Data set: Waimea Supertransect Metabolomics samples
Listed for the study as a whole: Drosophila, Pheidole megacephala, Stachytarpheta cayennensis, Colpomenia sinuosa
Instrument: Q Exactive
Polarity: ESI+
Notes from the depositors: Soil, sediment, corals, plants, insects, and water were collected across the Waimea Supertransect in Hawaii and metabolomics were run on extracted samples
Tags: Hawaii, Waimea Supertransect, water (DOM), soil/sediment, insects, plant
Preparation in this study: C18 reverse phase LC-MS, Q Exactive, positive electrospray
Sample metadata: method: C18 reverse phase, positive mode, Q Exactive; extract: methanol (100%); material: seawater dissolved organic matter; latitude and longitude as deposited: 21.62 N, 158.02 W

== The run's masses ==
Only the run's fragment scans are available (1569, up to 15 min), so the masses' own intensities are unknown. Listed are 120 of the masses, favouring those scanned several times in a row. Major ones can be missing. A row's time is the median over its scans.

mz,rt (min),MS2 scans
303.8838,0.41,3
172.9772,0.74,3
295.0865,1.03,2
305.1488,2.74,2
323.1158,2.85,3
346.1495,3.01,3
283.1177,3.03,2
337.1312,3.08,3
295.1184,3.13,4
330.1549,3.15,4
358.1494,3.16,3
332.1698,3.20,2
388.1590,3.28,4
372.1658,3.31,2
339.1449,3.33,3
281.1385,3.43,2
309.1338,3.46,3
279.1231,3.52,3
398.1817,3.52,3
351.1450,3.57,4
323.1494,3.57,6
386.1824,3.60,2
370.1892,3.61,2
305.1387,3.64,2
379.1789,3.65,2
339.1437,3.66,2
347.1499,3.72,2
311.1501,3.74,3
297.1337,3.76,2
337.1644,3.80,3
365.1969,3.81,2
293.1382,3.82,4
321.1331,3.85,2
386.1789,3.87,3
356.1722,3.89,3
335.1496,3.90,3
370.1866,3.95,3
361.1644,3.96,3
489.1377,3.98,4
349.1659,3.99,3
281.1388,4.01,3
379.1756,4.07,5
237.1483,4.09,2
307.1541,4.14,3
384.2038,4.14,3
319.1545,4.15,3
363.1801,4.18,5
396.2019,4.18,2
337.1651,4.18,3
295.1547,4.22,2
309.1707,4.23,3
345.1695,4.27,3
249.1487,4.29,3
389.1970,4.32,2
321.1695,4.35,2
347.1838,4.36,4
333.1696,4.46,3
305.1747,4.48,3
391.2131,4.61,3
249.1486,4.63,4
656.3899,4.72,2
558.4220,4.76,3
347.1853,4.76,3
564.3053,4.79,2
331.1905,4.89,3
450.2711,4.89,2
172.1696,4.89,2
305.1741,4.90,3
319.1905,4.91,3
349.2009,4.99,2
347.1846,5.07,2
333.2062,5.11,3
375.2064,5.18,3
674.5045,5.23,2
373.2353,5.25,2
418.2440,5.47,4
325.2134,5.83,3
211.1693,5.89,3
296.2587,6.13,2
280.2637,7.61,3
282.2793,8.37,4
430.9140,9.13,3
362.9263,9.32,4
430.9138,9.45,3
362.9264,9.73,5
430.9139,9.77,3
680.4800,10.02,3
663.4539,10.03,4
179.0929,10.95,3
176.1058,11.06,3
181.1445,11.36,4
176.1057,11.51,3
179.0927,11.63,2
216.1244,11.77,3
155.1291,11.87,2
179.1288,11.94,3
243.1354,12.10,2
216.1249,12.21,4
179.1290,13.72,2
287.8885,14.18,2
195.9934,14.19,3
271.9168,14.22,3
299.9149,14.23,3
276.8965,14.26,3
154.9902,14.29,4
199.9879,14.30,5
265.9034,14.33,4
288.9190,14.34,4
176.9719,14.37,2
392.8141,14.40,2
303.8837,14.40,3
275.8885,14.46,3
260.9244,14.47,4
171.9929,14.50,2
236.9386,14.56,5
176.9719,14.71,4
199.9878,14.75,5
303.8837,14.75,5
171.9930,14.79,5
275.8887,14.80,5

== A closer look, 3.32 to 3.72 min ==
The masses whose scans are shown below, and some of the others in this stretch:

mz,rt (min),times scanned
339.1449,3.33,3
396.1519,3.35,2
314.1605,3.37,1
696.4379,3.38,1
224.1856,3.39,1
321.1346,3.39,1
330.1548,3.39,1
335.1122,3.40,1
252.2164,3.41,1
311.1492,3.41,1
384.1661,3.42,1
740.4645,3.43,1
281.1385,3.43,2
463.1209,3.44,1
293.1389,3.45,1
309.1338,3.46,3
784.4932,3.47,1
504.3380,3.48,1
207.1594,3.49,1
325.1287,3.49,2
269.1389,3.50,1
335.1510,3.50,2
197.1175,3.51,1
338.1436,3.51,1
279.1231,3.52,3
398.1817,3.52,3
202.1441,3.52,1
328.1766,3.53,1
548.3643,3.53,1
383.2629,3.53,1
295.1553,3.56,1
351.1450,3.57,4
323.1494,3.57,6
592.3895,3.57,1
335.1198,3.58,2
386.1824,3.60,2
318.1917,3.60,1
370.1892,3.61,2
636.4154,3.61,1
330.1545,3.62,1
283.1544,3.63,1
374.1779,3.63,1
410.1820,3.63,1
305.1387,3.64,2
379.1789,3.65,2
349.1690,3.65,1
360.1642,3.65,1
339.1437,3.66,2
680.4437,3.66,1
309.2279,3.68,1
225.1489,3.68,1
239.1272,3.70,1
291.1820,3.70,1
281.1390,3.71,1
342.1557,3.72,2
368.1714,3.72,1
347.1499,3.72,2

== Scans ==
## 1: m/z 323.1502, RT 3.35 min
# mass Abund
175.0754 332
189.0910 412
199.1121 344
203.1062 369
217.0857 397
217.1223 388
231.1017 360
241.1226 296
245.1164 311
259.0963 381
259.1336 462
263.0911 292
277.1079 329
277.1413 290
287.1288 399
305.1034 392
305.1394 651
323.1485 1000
Ion C17H23O6+, likely [M+H]+ of C17H22O6; structure open. (p = 0.87).
Fragment ions: 323.1485 precursor; 305.1394 C17H21O5+ (loss of H2O); 287.1288 C17H19O4+ (loss of 2 H2O); 277.1079 C15H17O5+ (loss of C2H6O); 263.0911 C14H15O5+ (loss of C3H8O); 259.1336 C16H19O3+ (loss of CH2O2 + H2O); 259.0963 C15H15O4+; 241.1226 C16H17O2+; 231.1017 C14H15O3+ (loss of C3H8O3); 217.1223 C14H17O2+; 217.0857 C13H13O3+; 203.1062 C13H15O2+; 199.1121 C14H15O+; 189.0910 C12H13O2+; 175.0754 C11H11O2+

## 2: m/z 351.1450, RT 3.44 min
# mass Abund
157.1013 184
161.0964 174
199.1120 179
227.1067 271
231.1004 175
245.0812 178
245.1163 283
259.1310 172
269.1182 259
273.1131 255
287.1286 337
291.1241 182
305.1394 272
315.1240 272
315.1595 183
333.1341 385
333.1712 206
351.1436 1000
Tentative composition C18H23O7+. (p = 0.89).
Fragment ions: 351.1436 precursor; 333.1341 C18H21O6+ (loss of H2O); 315.1240 C18H19O5+ (loss of 2 H2O); 305.1394 C17H21O5+ (loss of CH2O2); 291.1241 C16H19O5+ (loss of C2H4O2); 287.1286 C17H19O4+ (loss of CH2O2 + H2O); 273.1131 C16H17O4+ (loss of C2H6O3); 269.1182 C17H17O3+; 245.0812 C14H13O4+; 227.1067 C15H15O2+; 199.1120 C14H15O+; 161.0964 C11H13O+; 157.1013 C12H13+

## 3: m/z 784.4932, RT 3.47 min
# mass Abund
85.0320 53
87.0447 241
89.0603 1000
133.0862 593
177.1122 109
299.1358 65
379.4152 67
[M+NH4]+ of C34H70O18, probably HO-PEG17-OH, OCCOCCOCCOCCOCCOCCOCCOCCOCCOCCOCCOCCOCCOCCOCCOCCOCCO. (p = 0.87). Likely class: Organooxygen compounds.
Structure candidates for C34H70O18 [M+NH4]+, most likely first: 87% HO-PEG17-OH, OCCOCCOCCOCCOCCOCCOCCOCCOCCOCCOCCOCCOCCOCCOCCOCCOCCO; 13% none of these
Fragment ions: 299.1358 C11H23O9+; 177.1122 C8H17O4+ (piece *CCOCCOCCOCCO); 133.0862 C6H13O3+ (piece *CCOCCOCCO); 89.0603 C4H9O2+ (piece *CCOCCO); 87.0447 C4H7O2+

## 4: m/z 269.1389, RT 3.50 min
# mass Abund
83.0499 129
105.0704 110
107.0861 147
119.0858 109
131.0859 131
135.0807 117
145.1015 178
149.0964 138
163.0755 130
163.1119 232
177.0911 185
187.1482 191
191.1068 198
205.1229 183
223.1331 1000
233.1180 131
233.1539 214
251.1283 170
Composition C14H21O5+; not identified further. (p = 1.00).
Fragment ions: 251.1283 C14H19O4+ (loss of H2O); 233.1180 C14H17O3+ (loss of 2 H2O); 223.1331 C13H19O3+ (loss of CH2O2); 205.1229 C13H17O2+ (loss of CH2O2 + H2O); 191.1068 C12H15O2+ (loss of C2H6O3); 177.0911 C11H13O2+ (loss of C3H8O3); 163.1119 C11H15O+; 163.0755 C10H11O2+; 149.0964 C10H13O+; 145.1015 C11H13+; 135.0807 C9H11O+; 131.0859 C10H11+; 119.0858 C9H11+; 107.0861 C8H11+; 105.0704 C8H9+; 83.0499 C5H7O+

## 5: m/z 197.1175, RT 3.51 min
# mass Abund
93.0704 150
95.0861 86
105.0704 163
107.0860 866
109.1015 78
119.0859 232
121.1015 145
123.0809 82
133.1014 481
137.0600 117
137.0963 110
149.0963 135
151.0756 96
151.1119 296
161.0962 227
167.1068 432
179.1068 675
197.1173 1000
Ion C11H17O3+, likely [M+H]+ of C11H16O3; structure open. (p = 0.98).
Fragment ions: 197.1173 precursor; 179.1068 C11H15O2+ (loss of H2O); 167.1068 C10H15O2+ (loss of CH2O); 161.0962 C11H13O+ (loss of 2 H2O); 151.1119 C10H15O+ (loss of CH2O2); 151.0756 C9H11O2+ (loss of C2H6O); 149.0963 C10H13O+ (loss of CH4O2); 137.0963 C9H13O+ (loss of C2H4O2); 137.0600 C8H9O2+ (loss of C3H8O); 133.1014 C10H13+ (loss of CH2O2 + H2O); 123.0809 C8H11O+ (loss of C3H6O2); 121.1015 C9H13+ (loss of C2H4O3); 119.0859 C9H11+ (loss of C2H6O3); 109.1015 C8H13+ (loss of C3H4O3); 107.0860 C8H11+ (loss of C3H6O3); 105.0704 C8H9+ (loss of C3H8O3); 95.0861 C7H11+; 93.0704 C7H9+

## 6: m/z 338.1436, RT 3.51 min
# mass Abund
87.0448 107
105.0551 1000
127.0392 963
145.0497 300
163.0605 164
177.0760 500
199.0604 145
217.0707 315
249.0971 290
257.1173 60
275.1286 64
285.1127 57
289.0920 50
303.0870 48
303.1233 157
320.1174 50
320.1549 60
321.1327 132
Ion C13H24NO9+, likely [M+NH4]+ of C13H20O9; structure open. (p = 0.93). Likely class: Carboxylic acids and derivatives.
Structure candidates for C13H20O9 [M+NH4]+, most likely first: 6% COC(=O)C(C)OC(=O)C(C)OC(=O)C(C)OC(=O)C(C)O (in silico); 4% COC(C)C(=O)OC(C)C(=O)OC(C)C(=O)OC(C)C(=O)O; 3% CC(O)CC(=O)OC(C)C(=O)OC(C)C(=O)OC(C)C(=O)O; 87% none of these
Fragment ions: 289.0920 C12H17O8+; 249.0971 C10H17O7+ (loss of C3H7NO2); 217.0707 C9H13O6+; 177.0760 C7H13O5+; 163.0605 C6H11O5+; 145.0497 C6H9O4+; 127.0392 C6H7O3+; 105.0551 C4H9O3+; 87.0448 C4H7O2+

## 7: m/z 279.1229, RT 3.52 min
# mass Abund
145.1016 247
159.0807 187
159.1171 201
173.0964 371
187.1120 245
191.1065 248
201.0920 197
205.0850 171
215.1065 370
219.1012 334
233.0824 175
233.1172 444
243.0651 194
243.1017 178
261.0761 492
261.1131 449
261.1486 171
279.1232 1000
Composition C15H19O5+; not identified further. (p = 1.00).
Fragment ions: 279.1232 precursor; 261.1131 C15H17O4+ (loss of H2O); 243.1017 C15H15O3+ (loss of 2 H2O); 233.1172 C14H17O3+ (loss of CH2O2); 233.0824 C13H13O4+ (loss of C2H6O); 219.1012 C13H15O3+ (loss of C2H4O2); 215.1065 C14H15O2+ (loss of CH2O2 + H2O); 201.0920 C13H13O2+ (loss of C2H6O3); 191.1065 C12H15O2+ (loss of C3H4O3); 187.1120 C13H15O+ (loss of C2H4O4); 173.0964 C12H13O+; 159.1171 C12H15+; 159.0807 C11H11O+; 145.1016 C11H13+

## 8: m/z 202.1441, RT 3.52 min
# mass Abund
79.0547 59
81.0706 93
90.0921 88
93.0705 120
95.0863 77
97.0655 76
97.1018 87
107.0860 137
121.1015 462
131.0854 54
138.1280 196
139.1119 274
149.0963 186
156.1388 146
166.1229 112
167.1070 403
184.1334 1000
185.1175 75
[M+H]+ of C10H19NO3; best candidate, uncertain: 10-amino-10-oxodecanoic acid, NC(=O)CCCCCCCCC(=O)O. (p = 0.61). Likely class: Fatty Acyls.
Structure candidates for C10H19NO3 [M+H]+, most likely first: 61% 10-amino-10-oxodecanoic acid, NC(=O)CCCCCCCCC(=O)O; 8% 8-amino-3,6-dimethyl-8-oxooctanoic acid, CC(CCC(C)CC(=O)O)CC(N)=O; 31% none of these
Fragment ions: 185.1175 C10H17O3+ (loss of NH3); 184.1334 C10H18NO2+ (loss of H2O); 167.1070 C10H15O2+ (loss of H2O + NH3); 166.1229 C10H16NO+ (loss of 2 H2O); 156.1388 C9H18NO+ (loss of CH2O2); 149.0963 C10H13O+ (loss of 2 H2O + NH3); 139.1119 C9H15O+ (loss of CH5NO2); 138.1280 C9H16N+ (loss of CH2O2 + H2O); 131.0854 C10H11+; 121.1015 C9H13+; 107.0860 C8H11+; 97.1018 C7H13+; 97.0655 C6H9O+; 95.0863 C7H11+; 93.0705 C7H9+; 90.0921 C4H12NO+; 81.0706 C6H9+; 79.0547 C6H7+

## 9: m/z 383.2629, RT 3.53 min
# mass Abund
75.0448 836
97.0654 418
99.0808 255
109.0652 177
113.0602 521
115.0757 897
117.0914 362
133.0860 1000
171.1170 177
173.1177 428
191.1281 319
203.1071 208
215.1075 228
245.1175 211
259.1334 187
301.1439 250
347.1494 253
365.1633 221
Ion C18H39O8+, likely [M+H]+ of C18H38O8; structure open. (p = 0.85).
Fragment ions: 203.1071 C13H15O2+; 191.1281 C9H19O4+; 173.1177 C9H17O3+; 171.1170 C13H15+; 133.0860 C6H13O3+; 117.0914 C6H13O2+; 115.0757 C6H11O2+; 113.0602 C6H9O2+; 109.0652 C7H9O+; 99.0808 C6H11O+; 97.0654 C6H9O+; 75.0448 C3H7O2+

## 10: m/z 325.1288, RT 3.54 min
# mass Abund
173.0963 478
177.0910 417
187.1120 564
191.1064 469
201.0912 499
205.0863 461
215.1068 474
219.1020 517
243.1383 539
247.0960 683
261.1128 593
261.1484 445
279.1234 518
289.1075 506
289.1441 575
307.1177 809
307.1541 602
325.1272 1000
Ion C16H21O7+, likely [M+H]+ of C16H20O7; structure open. (p = 0.84).
Fragment ions: 325.1272 precursor; 307.1177 C16H19O6+ (loss of H2O); 289.1075 C16H17O5+ (loss of 2 H2O); 279.1234 C15H19O5+ (loss of CH2O2); 261.1128 C15H17O4+ (loss of CH2O2 + H2O); 247.0960 C14H15O4+ (loss of C2H6O3); 219.1020 C13H15O3+; 215.1068 C14H15O2+; 205.0863 C12H13O3+; 201.0912 C13H13O2+; 191.1064 C12H15O2+; 187.1120 C13H15O+; 177.0910 C11H13O2+; 173.0963 C12H13O+

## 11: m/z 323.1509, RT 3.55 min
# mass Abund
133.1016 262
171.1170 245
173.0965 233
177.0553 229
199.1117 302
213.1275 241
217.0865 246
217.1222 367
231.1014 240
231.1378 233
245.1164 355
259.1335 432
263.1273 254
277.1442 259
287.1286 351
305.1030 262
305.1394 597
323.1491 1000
Ion C17H23O6+, likely [M+H]+ of C17H22O6; structure open. (p = 0.83).
Fragment ions: 323.1491 precursor; 305.1394 C17H21O5+ (loss of H2O); 287.1286 C17H19O4+ (loss of 2 H2O); 277.1442 C16H21O4+ (loss of CH2O2); 263.1273 C15H19O4+ (loss of C2H4O2); 259.1335 C16H19O3+ (loss of CH2O2 + H2O); 231.1378 C15H19O2+ (loss of C2H4O4); 231.1014 C14H15O3+ (loss of C3H8O3); 217.1222 C14H17O2+; 217.0865 C13H13O3+; 213.1275 C15H17O+; 199.1117 C14H15O+; 177.0553 C10H9O3+; 173.0965 C12H13O+; 171.1170 C13H15+; 133.1016 C10H13+

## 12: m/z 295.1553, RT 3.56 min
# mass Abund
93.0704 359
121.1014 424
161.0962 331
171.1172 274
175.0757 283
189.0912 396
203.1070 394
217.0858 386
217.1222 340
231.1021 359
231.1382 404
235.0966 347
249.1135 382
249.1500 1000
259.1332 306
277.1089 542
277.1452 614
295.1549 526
Ion C16H23O5+, likely [M+H]+ of C16H22O5; structure open. (p = 0.73).
Fragment ions: 295.1549 precursor; 277.1452 C16H21O4+ (loss of H2O); 259.1332 C16H19O3+ (loss of 2 H2O); 249.1500 C15H21O3+ (loss of CH2O2); 249.1135 C14H17O4+ (loss of C2H6O); 235.0966 C13H15O4+ (loss of C3H8O); 231.1382 C15H19O2+ (loss of CH2O2 + H2O); 231.1021 C14H15O3+; 217.1222 C14H17O2+ (loss of C2H6O3); 217.0858 C13H13O3+; 203.1070 C13H15O2+ (loss of C3H8O3); 189.0912 C12H13O2+; 175.0757 C11H11O2+; 171.1172 C13H15+; 161.0962 C11H13O+; 121.1014 C9H13+; 93.0704 C7H9+

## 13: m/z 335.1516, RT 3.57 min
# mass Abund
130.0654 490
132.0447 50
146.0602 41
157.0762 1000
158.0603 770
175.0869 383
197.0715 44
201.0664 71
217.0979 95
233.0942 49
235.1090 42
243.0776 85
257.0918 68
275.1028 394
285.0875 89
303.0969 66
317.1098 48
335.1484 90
Likely calcium adduct ion: CaC15H25N3O3+. (p = 0.53)

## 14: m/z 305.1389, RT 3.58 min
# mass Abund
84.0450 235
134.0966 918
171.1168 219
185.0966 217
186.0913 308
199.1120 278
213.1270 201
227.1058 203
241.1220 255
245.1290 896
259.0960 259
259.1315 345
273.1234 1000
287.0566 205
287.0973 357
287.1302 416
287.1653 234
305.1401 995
This mass peaks at the same time as that of scan 1, and together they fit one molecule, C17H22O6, as [M+H]+ there and [M+H-H2O]+ here. So this ion is probably C17H21O5+.

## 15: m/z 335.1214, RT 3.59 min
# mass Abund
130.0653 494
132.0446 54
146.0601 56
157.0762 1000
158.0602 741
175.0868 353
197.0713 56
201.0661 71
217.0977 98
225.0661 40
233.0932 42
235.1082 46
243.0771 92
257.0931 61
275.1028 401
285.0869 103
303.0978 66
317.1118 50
Likely calcium adduct ion: CaC8H24N4O6Na+. (p = 0.54)

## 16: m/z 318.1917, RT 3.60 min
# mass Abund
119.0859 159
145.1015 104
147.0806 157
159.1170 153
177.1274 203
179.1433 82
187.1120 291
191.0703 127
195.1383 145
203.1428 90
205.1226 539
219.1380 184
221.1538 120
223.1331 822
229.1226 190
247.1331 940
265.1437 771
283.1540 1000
Composition C15H28NO6+; not identified further. (p = 1.00).
Fragment ions: 283.1540 C15H23O5+ (loss of H2O + NH3); 265.1437 C15H21O4+ (loss of 2 H2O + NH3); 247.1331 C15H19O3+; 229.1226 C15H17O2+; 223.1331 C13H19O3+; 221.1538 C14H21O2+; 219.1380 C14H19O2+; 205.1226 C13H17O2+; 203.1428 C14H19O+; 195.1383 C12H19O2+; 187.1120 C13H15O+; 179.1433 C12H19O+; 177.1274 C12H17O+; 159.1170 C12H15+; 147.0806 C10H11O+; 145.1015 C11H13+; 119.0859 C9H11+

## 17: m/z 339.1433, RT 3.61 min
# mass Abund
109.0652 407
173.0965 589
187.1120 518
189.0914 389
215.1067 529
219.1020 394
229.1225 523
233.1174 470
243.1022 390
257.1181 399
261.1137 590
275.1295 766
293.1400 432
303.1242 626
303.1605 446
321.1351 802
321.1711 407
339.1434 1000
Composition C17H23O7+; not identified further. (p = 0.98).
Fragment ions: 339.1434 precursor; 321.1351 C17H21O6+ (loss of H2O); 303.1242 C17H19O5+ (loss of 2 H2O); 293.1400 C16H21O5+ (loss of CH2O2); 275.1295 C16H19O4+ (loss of CH2O2 + H2O); 261.1137 C15H17O4+ (loss of C2H6O3); 257.1181 C16H17O3+; 243.1022 C15H15O3+; 233.1174 C14H17O3+; 229.1225 C15H17O2+; 219.1020 C13H15O3+; 215.1067 C14H15O2+; 189.0914 C12H13O2+; 187.1120 C13H15O+; 173.0965 C12H13O+; 109.0652 C7H9O+

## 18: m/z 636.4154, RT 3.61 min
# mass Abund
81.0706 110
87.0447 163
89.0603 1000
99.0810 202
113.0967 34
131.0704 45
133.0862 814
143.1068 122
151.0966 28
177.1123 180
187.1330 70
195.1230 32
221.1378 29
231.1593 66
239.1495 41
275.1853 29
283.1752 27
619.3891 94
Ion C28H62NO14+, likely [M+NH4]+ of C28H58O14; structure open. (p = 0.99).
Fragment ions: 619.3891 C28H59O14+ (loss of NH3); 239.1495 C10H23O6+; 231.1593 C12H23O4+; 187.1330 C10H19O3+; 177.1123 C8H17O4+; 143.1068 C8H15O2+; 133.0862 C6H13O3+; 131.0704 C6H11O3+; 99.0810 C6H11O+; 89.0603 C4H9O2+; 87.0447 C4H7O2+; 81.0706 C6H9+

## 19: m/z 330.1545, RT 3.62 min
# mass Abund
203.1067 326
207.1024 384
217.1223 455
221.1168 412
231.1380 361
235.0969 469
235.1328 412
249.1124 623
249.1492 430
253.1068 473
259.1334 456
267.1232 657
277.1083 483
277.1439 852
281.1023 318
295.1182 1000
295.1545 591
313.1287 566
Ion C15H24NO7+, likely [M+NH4]+ of C15H20O7; structure open. (p = 0.98).
Fragment ions: 313.1287 C15H21O7+ (loss of NH3); 295.1182 C15H19O6+ (loss of H2O + NH3); 281.1023 C14H17O6+; 277.1083 C15H17O5+ (loss of 2 H2O + NH3); 267.1232 C14H19O5+ (loss of CH5NO2); 253.1068 C13H17O5+ (loss of C2H7NO2); 249.1124 C14H17O4+; 235.1328 C14H19O3+ (loss of CH5NO4); 235.0969 C13H15O4+; 221.1168 C13H17O3+; 217.1223 C14H17O2+; 207.1024 C12H15O3+; 203.1067 C13H15O2+

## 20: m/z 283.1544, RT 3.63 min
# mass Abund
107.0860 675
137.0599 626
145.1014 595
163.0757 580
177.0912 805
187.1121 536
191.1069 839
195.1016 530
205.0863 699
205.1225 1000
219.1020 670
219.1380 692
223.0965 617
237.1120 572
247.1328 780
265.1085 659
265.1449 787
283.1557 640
Composition C15H23O5+; not identified further. (p = 1.00).
Fragment ions: 283.1557 precursor; 265.1449 C15H21O4+ (loss of H2O); 247.1328 C15H19O3+ (loss of 2 H2O); 237.1120 C13H17O4+ (loss of C2H6O); 223.0965 C12H15O4+ (loss of C3H8O); 219.1380 C14H19O2+ (loss of CH2O2 + H2O); 219.1020 C13H15O3+; 205.1225 C13H17O2+ (loss of C2H6O3); 205.0863 C12H13O3+; 195.1016 C11H15O3+ (loss of C4H8O2); 191.1069 C12H15O2+ (loss of C3H8O3); 187.1121 C13H15O+; 177.0912 C11H13O2+; 163.0757 C10H11O2+; 145.1014 C11H13+; 137.0599 C8H9O2+; 107.0860 C8H11+

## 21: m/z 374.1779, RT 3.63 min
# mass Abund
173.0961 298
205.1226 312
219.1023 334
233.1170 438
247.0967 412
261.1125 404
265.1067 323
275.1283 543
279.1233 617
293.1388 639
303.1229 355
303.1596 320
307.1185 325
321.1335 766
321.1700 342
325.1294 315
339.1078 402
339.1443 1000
Ion C17H28NO8+, likely [M+NH4]+ of C17H24O8; structure open. (p = 0.96).
Fragment ions: 339.1443 C17H23O7+ (loss of H2O + NH3); 325.1294 C16H21O7+; 321.1335 C17H21O6+ (loss of 2 H2O + NH3); 307.1185 C16H19O6+; 303.1229 C17H19O5+; 293.1388 C16H21O5+; 279.1233 C15H19O5+; 275.1283 C16H19O4+; 265.1067 C14H17O5+; 261.1125 C15H17O4+; 247.0967 C14H15O4+; 233.1170 C14H17O3+; 205.1226 C13H17O2+; 173.0961 C12H13O+

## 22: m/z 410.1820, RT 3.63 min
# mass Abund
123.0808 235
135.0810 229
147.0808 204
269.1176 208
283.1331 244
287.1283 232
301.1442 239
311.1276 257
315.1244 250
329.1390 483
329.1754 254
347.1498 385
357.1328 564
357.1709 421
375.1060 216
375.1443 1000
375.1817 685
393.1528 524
Ion C20H28NO8+, likely [M+NH4]+ of C20H24O8; structure open. (p = 0.95).
Fragment ions: 375.1443 C20H23O7+ (loss of H2O + NH3); 357.1328 C20H21O6+ (loss of 2 H2O + NH3); 347.1498 C19H23O6+ (loss of CH5NO2); 329.1390 C19H21O5+; 315.1244 C18H19O5+; 311.1276 C19H19O4+; 301.1442 C18H21O4+; 287.1283 C17H19O4+; 283.1331 C18H19O3+; 269.1176 C17H17O3+; 147.0808 C10H11O+; 135.0810 C9H11O+; 123.0808 C8H11O+

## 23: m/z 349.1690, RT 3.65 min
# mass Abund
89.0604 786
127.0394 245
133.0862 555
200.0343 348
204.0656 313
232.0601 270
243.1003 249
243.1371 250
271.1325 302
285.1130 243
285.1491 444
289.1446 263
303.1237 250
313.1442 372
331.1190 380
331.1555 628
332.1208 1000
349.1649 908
Small ions: 89.0604 C4H9O2+. Commonly read as 89.0604 (polyethylene glycol unit), though other structures fit. No formula scored well. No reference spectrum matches.

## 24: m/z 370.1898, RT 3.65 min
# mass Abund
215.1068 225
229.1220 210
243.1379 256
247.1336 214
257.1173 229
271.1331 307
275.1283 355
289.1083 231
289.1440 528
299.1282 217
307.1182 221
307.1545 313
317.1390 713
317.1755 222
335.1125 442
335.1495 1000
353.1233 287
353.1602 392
Likely calcium adduct ion: CaC17H32NO5+. (p = 0.62)

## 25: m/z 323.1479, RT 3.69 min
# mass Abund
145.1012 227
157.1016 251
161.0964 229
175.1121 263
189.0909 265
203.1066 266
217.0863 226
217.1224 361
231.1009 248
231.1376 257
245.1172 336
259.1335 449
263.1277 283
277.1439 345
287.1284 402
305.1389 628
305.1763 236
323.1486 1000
Composition C17H23O6+; not identified further. (p = 0.93).
Fragment ions: 323.1486 precursor; 305.1389 C17H21O5+ (loss of H2O); 287.1284 C17H19O4+ (loss of 2 H2O); 277.1439 C16H21O4+ (loss of CH2O2); 263.1277 C15H19O4+ (loss of C2H4O2); 259.1335 C16H19O3+ (loss of CH2O2 + H2O); 245.1172 C15H17O3+ (loss of C2H6O3); 231.1376 C15H19O2+ (loss of C2H4O4); 217.1224 C14H17O2+; 217.0863 C13H13O3+; 203.1066 C13H15O2+; 189.0909 C12H13O2+; 175.1121 C12H15O+; 161.0964 C11H13O+; 157.1016 C12H13+; 145.1012 C11H13+

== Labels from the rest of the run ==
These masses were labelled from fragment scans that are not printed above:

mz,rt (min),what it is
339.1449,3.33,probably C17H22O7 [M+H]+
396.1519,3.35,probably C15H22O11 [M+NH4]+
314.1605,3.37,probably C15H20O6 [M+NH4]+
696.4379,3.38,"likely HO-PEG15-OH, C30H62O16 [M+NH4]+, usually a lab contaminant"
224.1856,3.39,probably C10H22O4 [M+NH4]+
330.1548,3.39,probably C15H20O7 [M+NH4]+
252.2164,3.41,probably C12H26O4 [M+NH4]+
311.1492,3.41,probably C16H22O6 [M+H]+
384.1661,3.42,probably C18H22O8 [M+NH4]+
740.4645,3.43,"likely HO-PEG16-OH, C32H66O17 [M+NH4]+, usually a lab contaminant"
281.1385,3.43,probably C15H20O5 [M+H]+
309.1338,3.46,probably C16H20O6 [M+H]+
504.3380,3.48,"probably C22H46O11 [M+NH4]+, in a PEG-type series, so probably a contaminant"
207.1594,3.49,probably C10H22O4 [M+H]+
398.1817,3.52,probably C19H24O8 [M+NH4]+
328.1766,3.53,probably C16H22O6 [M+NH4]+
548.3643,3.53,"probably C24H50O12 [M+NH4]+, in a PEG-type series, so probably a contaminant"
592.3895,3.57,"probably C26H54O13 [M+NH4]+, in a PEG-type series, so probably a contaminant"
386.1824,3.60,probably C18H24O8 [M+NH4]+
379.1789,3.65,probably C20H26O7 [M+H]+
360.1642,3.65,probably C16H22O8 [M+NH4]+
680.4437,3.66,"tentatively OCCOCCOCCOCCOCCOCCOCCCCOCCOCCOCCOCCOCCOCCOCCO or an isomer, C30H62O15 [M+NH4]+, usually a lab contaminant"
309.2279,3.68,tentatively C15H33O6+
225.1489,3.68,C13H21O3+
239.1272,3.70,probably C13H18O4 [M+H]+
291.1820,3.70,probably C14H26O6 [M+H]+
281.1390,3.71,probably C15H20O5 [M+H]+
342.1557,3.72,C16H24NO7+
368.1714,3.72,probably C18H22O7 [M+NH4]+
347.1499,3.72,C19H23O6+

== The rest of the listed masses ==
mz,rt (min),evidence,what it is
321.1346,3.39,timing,probably [M+H-H2O]+ of the molecule that gives 339.1449 (C17H22O7)
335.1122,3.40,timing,probably [M+Na]+ of the molecule that gives 330.1548 (C15H20O7)
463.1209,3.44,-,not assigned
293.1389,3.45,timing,probably [M+H-H2O]+ of the molecule that gives 311.1492 (C16H22O6)
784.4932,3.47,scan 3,"likely HO-PEG17-OH, C34H70O18 [M+NH4]+, usually a lab contaminant"
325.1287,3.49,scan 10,probably C16H20O7 [M+H]+
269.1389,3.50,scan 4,C14H21O5+
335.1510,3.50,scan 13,probably a calcium adduct ion
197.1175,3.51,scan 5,probably C11H16O3 [M+H]+
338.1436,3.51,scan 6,probably C13H20O9 [M+NH4]+
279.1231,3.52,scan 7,C15H19O5+
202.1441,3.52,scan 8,"tentatively 10-amino-10-oxodecanoic acid, C10H19NO3 [M+H]+"
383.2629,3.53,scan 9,probably C18H38O8 [M+H]+
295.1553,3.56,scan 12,probably C16H22O5 [M+H]+
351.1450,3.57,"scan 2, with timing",probably [M+H-H2O]+ of the molecule that gives 386.1824 (C18H24O8)
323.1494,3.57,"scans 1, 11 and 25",probably C17H22O6 [M+H]+
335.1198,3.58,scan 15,probably a calcium adduct ion
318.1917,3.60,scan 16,C15H28NO6+
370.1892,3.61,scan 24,probably a calcium adduct ion
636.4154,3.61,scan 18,"probably C28H58O14 [M+NH4]+, in a PEG-type series, so probably a contaminant"
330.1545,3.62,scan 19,probably C15H20O7 [M+NH4]+
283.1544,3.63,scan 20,C15H23O5+
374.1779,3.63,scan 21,probably C17H24O8 [M+NH4]+
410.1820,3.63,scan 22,probably C20H24O8 [M+NH4]+
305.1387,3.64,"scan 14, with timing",probably [M+H-H2O]+ of the molecule that gives 323.1494 (C17H22O6)
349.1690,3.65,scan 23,not assigned
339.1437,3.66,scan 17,C17H23O7+

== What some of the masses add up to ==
- At 3.33 min, 2 masses probably come from one molecule, C17H22O7: 339.1449 [M+H]+ and 321.1346 [M+H-H2O]+.
- At 3.39 min, 2 masses probably come from one molecule, C15H20O7: 330.1548 [M+NH4]+ and 335.1122 [M+Na]+.
- At 3.41 min, 2 masses probably come from one molecule, C16H22O6: 311.1492 [M+H]+ and 293.1389 [M+H-H2O]+.
- At 3.57 min, 2 masses probably come from one molecule, C17H22O6: 323.1494 [M+H]+ and 305.1387 [M+H-H2O]+.
- At 3.60 min, 2 masses probably come from one molecule, C18H24O8: 386.1824 [M+NH4]+ and 351.1450 [M+H-H2O]+.